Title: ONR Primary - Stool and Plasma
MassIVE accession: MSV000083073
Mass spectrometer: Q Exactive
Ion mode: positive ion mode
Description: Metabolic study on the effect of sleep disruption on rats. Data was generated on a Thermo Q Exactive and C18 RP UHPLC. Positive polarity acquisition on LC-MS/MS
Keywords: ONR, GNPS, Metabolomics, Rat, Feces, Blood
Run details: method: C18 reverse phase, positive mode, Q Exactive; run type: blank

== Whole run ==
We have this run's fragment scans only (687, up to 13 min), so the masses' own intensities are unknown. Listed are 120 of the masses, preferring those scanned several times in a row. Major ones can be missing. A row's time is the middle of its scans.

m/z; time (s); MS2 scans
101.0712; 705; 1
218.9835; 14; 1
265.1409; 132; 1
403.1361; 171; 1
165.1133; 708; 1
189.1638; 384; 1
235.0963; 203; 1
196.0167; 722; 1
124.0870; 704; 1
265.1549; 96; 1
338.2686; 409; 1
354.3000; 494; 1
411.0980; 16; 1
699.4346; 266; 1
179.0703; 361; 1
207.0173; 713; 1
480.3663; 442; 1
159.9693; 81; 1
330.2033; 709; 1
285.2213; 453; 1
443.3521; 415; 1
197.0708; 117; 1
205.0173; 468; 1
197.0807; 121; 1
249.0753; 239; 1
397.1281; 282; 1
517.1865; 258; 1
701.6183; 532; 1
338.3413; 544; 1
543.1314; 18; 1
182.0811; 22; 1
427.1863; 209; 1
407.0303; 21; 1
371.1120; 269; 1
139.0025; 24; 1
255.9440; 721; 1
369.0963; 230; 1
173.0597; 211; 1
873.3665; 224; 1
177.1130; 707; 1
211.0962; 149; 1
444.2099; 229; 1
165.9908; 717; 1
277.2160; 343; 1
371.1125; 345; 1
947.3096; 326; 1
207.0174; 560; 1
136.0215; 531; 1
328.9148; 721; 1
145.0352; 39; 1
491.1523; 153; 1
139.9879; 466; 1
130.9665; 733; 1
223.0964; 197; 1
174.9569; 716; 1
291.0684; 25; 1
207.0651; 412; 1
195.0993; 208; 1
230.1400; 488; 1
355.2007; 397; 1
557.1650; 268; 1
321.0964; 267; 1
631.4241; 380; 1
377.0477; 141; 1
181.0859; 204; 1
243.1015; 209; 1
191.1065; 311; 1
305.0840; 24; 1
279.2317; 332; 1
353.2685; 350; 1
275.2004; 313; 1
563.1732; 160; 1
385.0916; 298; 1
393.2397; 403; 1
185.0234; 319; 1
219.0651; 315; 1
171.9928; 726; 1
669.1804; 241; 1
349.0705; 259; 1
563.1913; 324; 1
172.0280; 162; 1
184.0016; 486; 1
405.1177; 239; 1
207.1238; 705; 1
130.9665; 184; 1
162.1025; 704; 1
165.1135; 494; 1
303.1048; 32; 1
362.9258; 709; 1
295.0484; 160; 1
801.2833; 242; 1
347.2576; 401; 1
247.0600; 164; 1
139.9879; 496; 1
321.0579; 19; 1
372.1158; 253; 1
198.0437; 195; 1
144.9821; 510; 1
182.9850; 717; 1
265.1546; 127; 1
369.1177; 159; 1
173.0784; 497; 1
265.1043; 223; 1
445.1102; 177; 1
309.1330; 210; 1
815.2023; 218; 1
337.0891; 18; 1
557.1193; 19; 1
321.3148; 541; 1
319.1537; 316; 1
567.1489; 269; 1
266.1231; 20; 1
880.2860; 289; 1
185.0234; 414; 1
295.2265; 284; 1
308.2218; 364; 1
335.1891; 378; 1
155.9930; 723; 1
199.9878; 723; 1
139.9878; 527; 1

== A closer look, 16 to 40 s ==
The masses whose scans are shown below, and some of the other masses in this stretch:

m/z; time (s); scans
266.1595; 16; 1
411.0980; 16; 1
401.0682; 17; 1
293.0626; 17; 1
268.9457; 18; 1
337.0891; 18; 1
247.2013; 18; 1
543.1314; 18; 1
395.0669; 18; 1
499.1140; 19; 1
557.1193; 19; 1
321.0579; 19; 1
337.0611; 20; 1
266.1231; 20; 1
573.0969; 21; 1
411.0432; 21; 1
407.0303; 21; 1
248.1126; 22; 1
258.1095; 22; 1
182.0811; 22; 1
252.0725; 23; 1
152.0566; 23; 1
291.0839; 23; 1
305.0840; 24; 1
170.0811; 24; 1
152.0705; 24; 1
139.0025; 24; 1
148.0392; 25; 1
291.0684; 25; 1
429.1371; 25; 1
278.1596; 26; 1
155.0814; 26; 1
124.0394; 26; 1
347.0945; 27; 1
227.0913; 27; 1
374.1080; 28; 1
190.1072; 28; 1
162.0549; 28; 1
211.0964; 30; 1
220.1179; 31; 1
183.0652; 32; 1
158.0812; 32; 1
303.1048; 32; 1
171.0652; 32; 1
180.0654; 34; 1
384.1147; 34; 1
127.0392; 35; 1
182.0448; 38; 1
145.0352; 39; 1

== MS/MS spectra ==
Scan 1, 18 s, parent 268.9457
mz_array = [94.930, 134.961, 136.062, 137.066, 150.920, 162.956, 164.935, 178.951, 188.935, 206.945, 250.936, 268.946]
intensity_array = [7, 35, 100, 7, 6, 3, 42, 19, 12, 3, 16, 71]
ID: Reads as inorganic or metal-containing ion.

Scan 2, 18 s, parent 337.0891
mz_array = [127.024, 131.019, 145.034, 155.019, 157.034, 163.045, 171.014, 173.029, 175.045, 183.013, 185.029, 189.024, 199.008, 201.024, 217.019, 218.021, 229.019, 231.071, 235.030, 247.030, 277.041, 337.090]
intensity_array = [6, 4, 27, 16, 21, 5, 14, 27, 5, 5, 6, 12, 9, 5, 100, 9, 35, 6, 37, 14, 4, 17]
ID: Best ion formula, uncertain: C14H18NaO8+. Another ion of the same compound would help confirm this. Some main peaks are unassigned, so the spectrum may be mixed.

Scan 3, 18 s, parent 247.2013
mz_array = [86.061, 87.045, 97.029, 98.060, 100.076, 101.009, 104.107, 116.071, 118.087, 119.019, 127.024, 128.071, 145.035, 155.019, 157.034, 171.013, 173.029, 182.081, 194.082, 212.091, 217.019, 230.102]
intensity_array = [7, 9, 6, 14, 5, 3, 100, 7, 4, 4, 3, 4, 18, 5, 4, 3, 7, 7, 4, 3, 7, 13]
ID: Best ion formula, uncertain: C12H27N2O3+.
Peak assignments: 116.071 C5H10NO2+; 104.107 C5H14NO+; 100.076 C5H10NO+; 98.060 C5H8NO+; 97.029 C5H5O2+; 87.045 C4H7O2+; 86.061 C4H8NO+

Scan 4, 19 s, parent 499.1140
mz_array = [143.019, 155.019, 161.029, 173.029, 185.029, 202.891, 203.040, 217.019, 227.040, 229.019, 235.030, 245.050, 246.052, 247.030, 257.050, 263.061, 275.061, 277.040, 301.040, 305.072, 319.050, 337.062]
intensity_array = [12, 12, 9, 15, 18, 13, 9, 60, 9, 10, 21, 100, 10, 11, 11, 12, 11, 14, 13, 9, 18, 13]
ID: Precursor loses C6H10O5 to 337.062, C6H12O6 to 319.050.

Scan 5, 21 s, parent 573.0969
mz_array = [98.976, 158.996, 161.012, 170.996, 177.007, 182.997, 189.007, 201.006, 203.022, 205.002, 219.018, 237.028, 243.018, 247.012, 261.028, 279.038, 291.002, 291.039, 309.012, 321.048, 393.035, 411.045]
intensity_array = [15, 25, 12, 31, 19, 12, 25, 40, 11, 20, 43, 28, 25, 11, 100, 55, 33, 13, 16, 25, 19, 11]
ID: Precursor loses C6H10O5 to 411.045, C6H12O6 to 393.035.

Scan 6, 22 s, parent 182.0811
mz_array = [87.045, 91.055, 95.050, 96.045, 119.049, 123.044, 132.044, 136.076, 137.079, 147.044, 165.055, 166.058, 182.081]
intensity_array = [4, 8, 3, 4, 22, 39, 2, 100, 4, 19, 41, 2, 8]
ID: Putatively Tyrosine (C9H11NO3, [M+H]+): NC(Cc1ccc(O)cc1)C(=O)O. Belongs to Carboxylic acids and derivatives.
Peak assignments: 182.081 C9H12NO3+ (precursor); 165.055 C9H9O3+; 147.044 C9H7O2+; 136.076 C8H10NO+; 123.044 C7H7O2+; 119.049 C8H7O+; 95.050 C6H7O+; 91.055 C7H7+

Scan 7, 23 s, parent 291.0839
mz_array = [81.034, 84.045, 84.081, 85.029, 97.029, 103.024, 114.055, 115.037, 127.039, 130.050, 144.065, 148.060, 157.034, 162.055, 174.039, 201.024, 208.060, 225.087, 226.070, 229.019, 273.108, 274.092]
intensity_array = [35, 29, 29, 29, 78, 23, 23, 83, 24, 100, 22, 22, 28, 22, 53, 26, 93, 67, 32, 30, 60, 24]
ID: By mass alone: 144.065 C6H10NO3+, 130.050 C5H8NO3+, 127.039 C6H7O3+, 114.055 C5H8NO2+, 85.029 C4H5O2+, 84.081 C5H10N+, 84.045 C4H6NO+, 81.034 C5H5O+.

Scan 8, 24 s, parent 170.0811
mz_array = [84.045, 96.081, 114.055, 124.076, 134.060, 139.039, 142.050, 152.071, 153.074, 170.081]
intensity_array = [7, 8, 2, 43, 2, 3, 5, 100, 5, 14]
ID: C8H12NO3+; most likely C8H11NO3 as [M+H]+. No structure assigned.
Peak assignments: 170.081 C8H12NO3+ (precursor); 152.071 C8H10NO2+; 142.050 C6H8NO3+; 124.076 C7H10NO+; 96.081 C6H10N+; 84.045 C4H6NO+

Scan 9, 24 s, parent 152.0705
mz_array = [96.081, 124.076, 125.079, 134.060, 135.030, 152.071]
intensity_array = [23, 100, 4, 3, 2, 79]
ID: Appears at about the same time as scan 8, and the two masses fit one molecule, C8H11NO3, as [M+H]+ there and [M+H-H2O]+ here. So this ion is probably C8H10NO2+.
Peak assignments: 152.071 C8H10NO2+ (precursor); 124.076 C7H10NO+; 96.081 C6H10N+

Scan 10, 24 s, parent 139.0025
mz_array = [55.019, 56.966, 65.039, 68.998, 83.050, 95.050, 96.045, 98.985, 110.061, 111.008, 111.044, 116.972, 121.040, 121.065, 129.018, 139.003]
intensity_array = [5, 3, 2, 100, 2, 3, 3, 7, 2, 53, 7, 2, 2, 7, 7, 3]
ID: The ion is C6H3O4+.
Peak assignments: 139.003 C6H3O4+ (precursor); 111.008 C5H3O3+; 68.998 C3HO2+; 55.019 C3H3O+
Structure candidates for C6H4O5 [M+H-H2O]+, most likely first: 4-hydroxy-6-oxopyran-3-carboxylic acid, O=C(O)c1coc(=O)cc1O 0.14; 2-hydroxy-6-oxopyran-4-carboxylic acid, O=C(O)c1cc(O)oc(=O)c1 0.09; 4-hydroxy-6-oxopyran-2-carboxylic acid, O=C(O)c1cc(O)cc(=O)o1 0.08; other 0.69

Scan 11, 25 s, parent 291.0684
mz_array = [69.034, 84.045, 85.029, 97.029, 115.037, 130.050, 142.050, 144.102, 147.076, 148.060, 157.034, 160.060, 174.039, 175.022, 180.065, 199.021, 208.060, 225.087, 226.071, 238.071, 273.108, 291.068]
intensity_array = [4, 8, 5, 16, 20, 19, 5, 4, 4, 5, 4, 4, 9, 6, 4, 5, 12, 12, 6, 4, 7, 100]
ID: Precursor loses C6H8O6 to 115.037. By mass alone: 148.060 C5H10NO4+, 142.050 C6H8NO3+, 130.050 C5H8NO3+, 97.029 C5H5O2+, 85.029 C4H5O2+, 84.045 C4H6NO+.

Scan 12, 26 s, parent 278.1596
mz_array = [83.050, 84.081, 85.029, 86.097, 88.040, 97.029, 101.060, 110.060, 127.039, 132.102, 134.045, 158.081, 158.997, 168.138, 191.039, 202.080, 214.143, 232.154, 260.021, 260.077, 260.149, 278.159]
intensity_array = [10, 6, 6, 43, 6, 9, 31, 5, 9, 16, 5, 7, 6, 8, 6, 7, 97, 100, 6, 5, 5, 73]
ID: C12H24NO6+; most likely C12H23NO6 as [M+H]+. No structure assigned. Class: Carboxylic acids and derivatives.
Peak assignments: 278.159 C12H24NO6+ (precursor); 260.149 C12H22NO5+; 232.154 C11H22NO4+; 214.143 C11H20NO3+; 168.138 C10H18NO+; 158.081 C7H12NO3+; 134.045 C4H8NO4+; 132.102 C6H14NO2+; 127.039 C6H7O3+; 110.060 C6H8NO+; 101.060 C5H9O2+; 97.029 C5H5O2+; 88.040 C3H6NO2+; 86.097 C5H12N+; 85.029 C4H5O2+; 84.081 C5H10N+; 83.050 C5H7O+

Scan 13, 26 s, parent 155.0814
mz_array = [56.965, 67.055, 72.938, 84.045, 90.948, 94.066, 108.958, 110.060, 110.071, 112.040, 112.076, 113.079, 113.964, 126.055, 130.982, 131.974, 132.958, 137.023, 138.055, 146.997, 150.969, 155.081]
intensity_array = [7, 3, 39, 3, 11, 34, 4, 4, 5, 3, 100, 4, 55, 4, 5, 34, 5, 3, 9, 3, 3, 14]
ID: C7H11N2O2+; most likely C7H10N2O2 as [M+H]+. No structure assigned.

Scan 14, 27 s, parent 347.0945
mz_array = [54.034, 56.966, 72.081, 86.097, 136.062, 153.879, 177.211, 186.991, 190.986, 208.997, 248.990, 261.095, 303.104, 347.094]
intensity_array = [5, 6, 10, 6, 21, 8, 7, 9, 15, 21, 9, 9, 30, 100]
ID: Precursor loses CO2 to 303.104, C3H2O3 to 261.095. By mass alone: 136.062 C5H6N5+, 54.034 C3H4N+.

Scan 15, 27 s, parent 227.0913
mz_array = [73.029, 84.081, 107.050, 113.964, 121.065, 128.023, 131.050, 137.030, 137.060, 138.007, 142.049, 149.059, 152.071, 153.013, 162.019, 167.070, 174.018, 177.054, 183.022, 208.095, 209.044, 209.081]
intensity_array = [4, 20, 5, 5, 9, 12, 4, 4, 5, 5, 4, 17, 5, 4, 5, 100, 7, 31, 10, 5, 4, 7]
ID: Precursor loses C2H4O2 to 167.070. By mass alone: 137.060 C8H9O2+, 121.065 C8H9O+, 107.050 C7H7O+, 84.081 C5H10N+.

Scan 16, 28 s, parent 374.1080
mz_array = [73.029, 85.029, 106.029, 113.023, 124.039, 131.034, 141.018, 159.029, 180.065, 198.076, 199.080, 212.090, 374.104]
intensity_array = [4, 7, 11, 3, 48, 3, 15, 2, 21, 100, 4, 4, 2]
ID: The ion is C15H20NO10+. Class: Organooxygen compounds.
Peak assignments: 198.076 C9H12NO4+; 180.065 C9H10NO3+; 141.018 C6H5O4+; 124.039 C6H6NO2+; 106.029 C6H4NO+; 85.029 C4H5O2+

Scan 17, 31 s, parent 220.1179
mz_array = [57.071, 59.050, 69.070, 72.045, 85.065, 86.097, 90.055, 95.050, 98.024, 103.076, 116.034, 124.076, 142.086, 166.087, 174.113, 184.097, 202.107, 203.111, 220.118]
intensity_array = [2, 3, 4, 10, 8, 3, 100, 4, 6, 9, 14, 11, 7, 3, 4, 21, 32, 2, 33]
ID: [M+H]+, C9H17NO5, CC(C)(CO)C(O)C(=O)NCCC(=O)O, pantothenic acid [level 2] Stereochemistry is not determined. Compound class: Organic oxygen compounds / Organooxygen compounds.
Peak assignments: 220.118 C9H18NO5+ (precursor); 202.107 C9H16NO4+; 184.097 C9H14NO3+; 174.113 C8H16NO3+; 166.087 C9H12NO2+; 142.086 C7H12NO2+; 124.076 C7H10NO+; 116.034 C4H6NO3+ (piece *C(=O)NCCC(=O)O); 103.076 C5H11O2+ (piece *C(O)C(C)(C)CO); 98.024 C4H4NO2+; 95.050 C6H7O+; 90.055 C3H8NO2+; 86.097 C5H12N+; 85.065 C5H9O+; 72.045 C3H6NO+; 69.070 C5H9+; 59.050 C3H7O+; 57.071 C4H9+

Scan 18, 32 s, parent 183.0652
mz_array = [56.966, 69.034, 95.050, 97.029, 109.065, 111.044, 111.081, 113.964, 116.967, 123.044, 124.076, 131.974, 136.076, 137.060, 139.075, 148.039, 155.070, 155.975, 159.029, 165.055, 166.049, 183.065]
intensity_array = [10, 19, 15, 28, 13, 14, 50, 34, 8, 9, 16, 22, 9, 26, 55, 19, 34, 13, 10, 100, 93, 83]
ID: C9H11O4+; most likely C9H10O4 as [M+H]+. No structure assigned.
Peak assignments: 183.065 C9H11O4+ (precursor); 165.055 C9H9O3+; 155.070 C8H11O3+; 139.075 C8H11O2+; 137.060 C8H9O2+; 123.044 C7H7O2+; 111.081 C7H11O+; 111.044 C6H7O2+; 109.065 C7H9O+; 97.029 C5H5O2+; 95.050 C6H7O+; 69.034 C4H5O+

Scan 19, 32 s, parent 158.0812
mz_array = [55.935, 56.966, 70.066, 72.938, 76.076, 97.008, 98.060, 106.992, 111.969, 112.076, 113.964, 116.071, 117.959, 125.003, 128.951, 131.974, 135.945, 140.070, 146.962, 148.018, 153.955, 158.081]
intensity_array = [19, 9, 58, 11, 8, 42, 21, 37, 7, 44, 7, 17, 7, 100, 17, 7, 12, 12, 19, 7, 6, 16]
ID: The ion is C7H12NO3+. Some main peaks are unassigned, so the spectrum may be mixed.

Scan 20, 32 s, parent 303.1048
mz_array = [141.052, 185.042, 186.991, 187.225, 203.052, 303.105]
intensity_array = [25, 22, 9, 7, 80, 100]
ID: C11H20NaO8+; most likely C11H20O8 as [M+Na]+. No structure assigned.
Peak assignments: 303.105 C11H20NaO8+ (precursor); 203.052 C6H12NaO6+; 185.042 C6H10NaO5+; 141.052 C5H10NaO3+

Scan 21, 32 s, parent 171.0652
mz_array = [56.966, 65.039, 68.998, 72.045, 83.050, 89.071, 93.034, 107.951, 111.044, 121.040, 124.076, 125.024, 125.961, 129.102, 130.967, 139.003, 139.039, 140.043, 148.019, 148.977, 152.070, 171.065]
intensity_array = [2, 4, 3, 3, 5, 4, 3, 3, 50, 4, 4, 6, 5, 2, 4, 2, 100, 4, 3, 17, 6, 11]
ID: C8H11O4+; most likely C8H10O4 as [M+H]+. No structure assigned.
Peak assignments: 171.065 C8H11O4+ (precursor); 139.039 C7H7O3+; 125.024 C6H5O3+; 111.044 C6H7O2+; 83.050 C5H7O+; 65.039 C5H5+

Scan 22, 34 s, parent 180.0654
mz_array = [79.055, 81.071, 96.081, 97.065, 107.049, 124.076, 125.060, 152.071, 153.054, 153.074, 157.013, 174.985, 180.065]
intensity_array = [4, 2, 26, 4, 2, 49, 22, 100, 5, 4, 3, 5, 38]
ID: The ion is C9H10NO3+.
Peak assignments: 180.065 C9H10NO3+ (precursor); 153.054 C8H9O3+; 152.071 C8H10NO2+; 125.060 C7H9O2+; 124.076 C7H10NO+; 97.065 C6H9O+; 96.081 C6H10N+; 79.055 C6H7+

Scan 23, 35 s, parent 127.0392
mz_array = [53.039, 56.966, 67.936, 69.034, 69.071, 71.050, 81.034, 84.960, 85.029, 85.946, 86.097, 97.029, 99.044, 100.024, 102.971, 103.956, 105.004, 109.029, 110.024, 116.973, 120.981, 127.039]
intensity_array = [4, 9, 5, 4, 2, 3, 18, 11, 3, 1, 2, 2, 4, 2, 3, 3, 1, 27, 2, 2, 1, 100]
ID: The ion is C6H7O3+.
Peak assignments: 127.039 C6H7O3+ (precursor); 109.029 C6H5O2+; 99.044 C5H7O2+; 97.029 C5H5O2+; 85.029 C4H5O2+; 81.034 C5H5O+; 71.050 C4H7O+; 69.034 C4H5O+; 53.039 C4H5+

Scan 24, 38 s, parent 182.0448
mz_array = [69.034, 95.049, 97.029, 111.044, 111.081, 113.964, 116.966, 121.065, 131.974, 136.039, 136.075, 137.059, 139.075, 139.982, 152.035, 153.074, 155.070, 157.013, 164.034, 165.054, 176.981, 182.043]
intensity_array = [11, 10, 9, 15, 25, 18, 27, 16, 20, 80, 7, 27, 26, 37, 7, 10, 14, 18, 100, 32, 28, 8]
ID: C8H8NO4+; most likely C8H7NO4 as [M+H]+. No structure assigned. Some main peaks are unassigned, so the spectrum may be mixed.

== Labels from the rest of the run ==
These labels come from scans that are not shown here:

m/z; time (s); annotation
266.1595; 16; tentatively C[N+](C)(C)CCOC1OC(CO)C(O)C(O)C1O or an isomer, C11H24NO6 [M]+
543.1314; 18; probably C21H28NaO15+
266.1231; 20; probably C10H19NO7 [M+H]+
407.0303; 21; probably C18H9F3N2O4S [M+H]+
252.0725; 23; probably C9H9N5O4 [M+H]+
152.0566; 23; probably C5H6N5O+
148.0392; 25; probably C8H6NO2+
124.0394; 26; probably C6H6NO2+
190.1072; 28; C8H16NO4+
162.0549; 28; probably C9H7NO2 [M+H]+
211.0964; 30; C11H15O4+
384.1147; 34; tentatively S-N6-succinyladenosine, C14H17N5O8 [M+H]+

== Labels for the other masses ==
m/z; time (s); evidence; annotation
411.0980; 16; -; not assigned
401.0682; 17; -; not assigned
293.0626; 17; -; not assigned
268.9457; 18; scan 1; probably an inorganic or metal-containing ion
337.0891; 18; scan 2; tentatively C14H18NaO8+ (the spectrum may be mixed)
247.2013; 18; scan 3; tentatively C12H27N2O3+
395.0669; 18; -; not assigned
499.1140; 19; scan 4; not assigned
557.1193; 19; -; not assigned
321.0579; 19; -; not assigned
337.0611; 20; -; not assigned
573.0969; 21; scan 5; not assigned
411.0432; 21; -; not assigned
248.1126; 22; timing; probably [M+H-H2O]+ of the molecule that gives 266.1231 (C10H19NO7)
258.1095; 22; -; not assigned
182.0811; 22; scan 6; putatively Tyrosine, C9H11NO3 [M+H]+
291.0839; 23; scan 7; not assigned
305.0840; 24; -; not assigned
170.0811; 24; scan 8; probably C8H11NO3 [M+H]+
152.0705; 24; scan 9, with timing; probably [M+H-H2O]+ of the molecule that gives 170.0811 (C8H11NO3)
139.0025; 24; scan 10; C6H3O4+
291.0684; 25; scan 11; not assigned
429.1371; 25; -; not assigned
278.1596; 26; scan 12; probably C12H23NO6 [M+H]+
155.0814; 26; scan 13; probably C7H10N2O2 [M+H]+
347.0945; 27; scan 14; not assigned
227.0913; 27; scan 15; not assigned
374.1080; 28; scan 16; C15H20NO10+
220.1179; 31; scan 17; putatively pantothenic acid, C9H17NO5 [M+H]+
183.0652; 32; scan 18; probably C9H10O4 [M+H]+
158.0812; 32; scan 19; probably C7H12NO3+ (the spectrum may be mixed)
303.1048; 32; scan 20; probably C11H20O8 [M+Na]+
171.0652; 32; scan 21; probably C8H10O4 [M+H]+
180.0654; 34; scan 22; C9H10NO3+
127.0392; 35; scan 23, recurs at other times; C6H7O3+ (perhaps background, or a peak's tail)
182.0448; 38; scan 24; probably C8H7NO4 [M+H]+ (the spectrum may be mixed)
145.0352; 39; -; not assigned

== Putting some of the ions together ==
- At 20 s, 2 masses probably come from one molecule, C10H19NO7: 266.1231 [M+H]+ and 248.1126 [M+H-H2O]+.
- At 24 s, 2 masses probably come from one molecule, C8H11NO3: 170.0811 [M+H]+ and 152.0705 [M+H-H2O]+.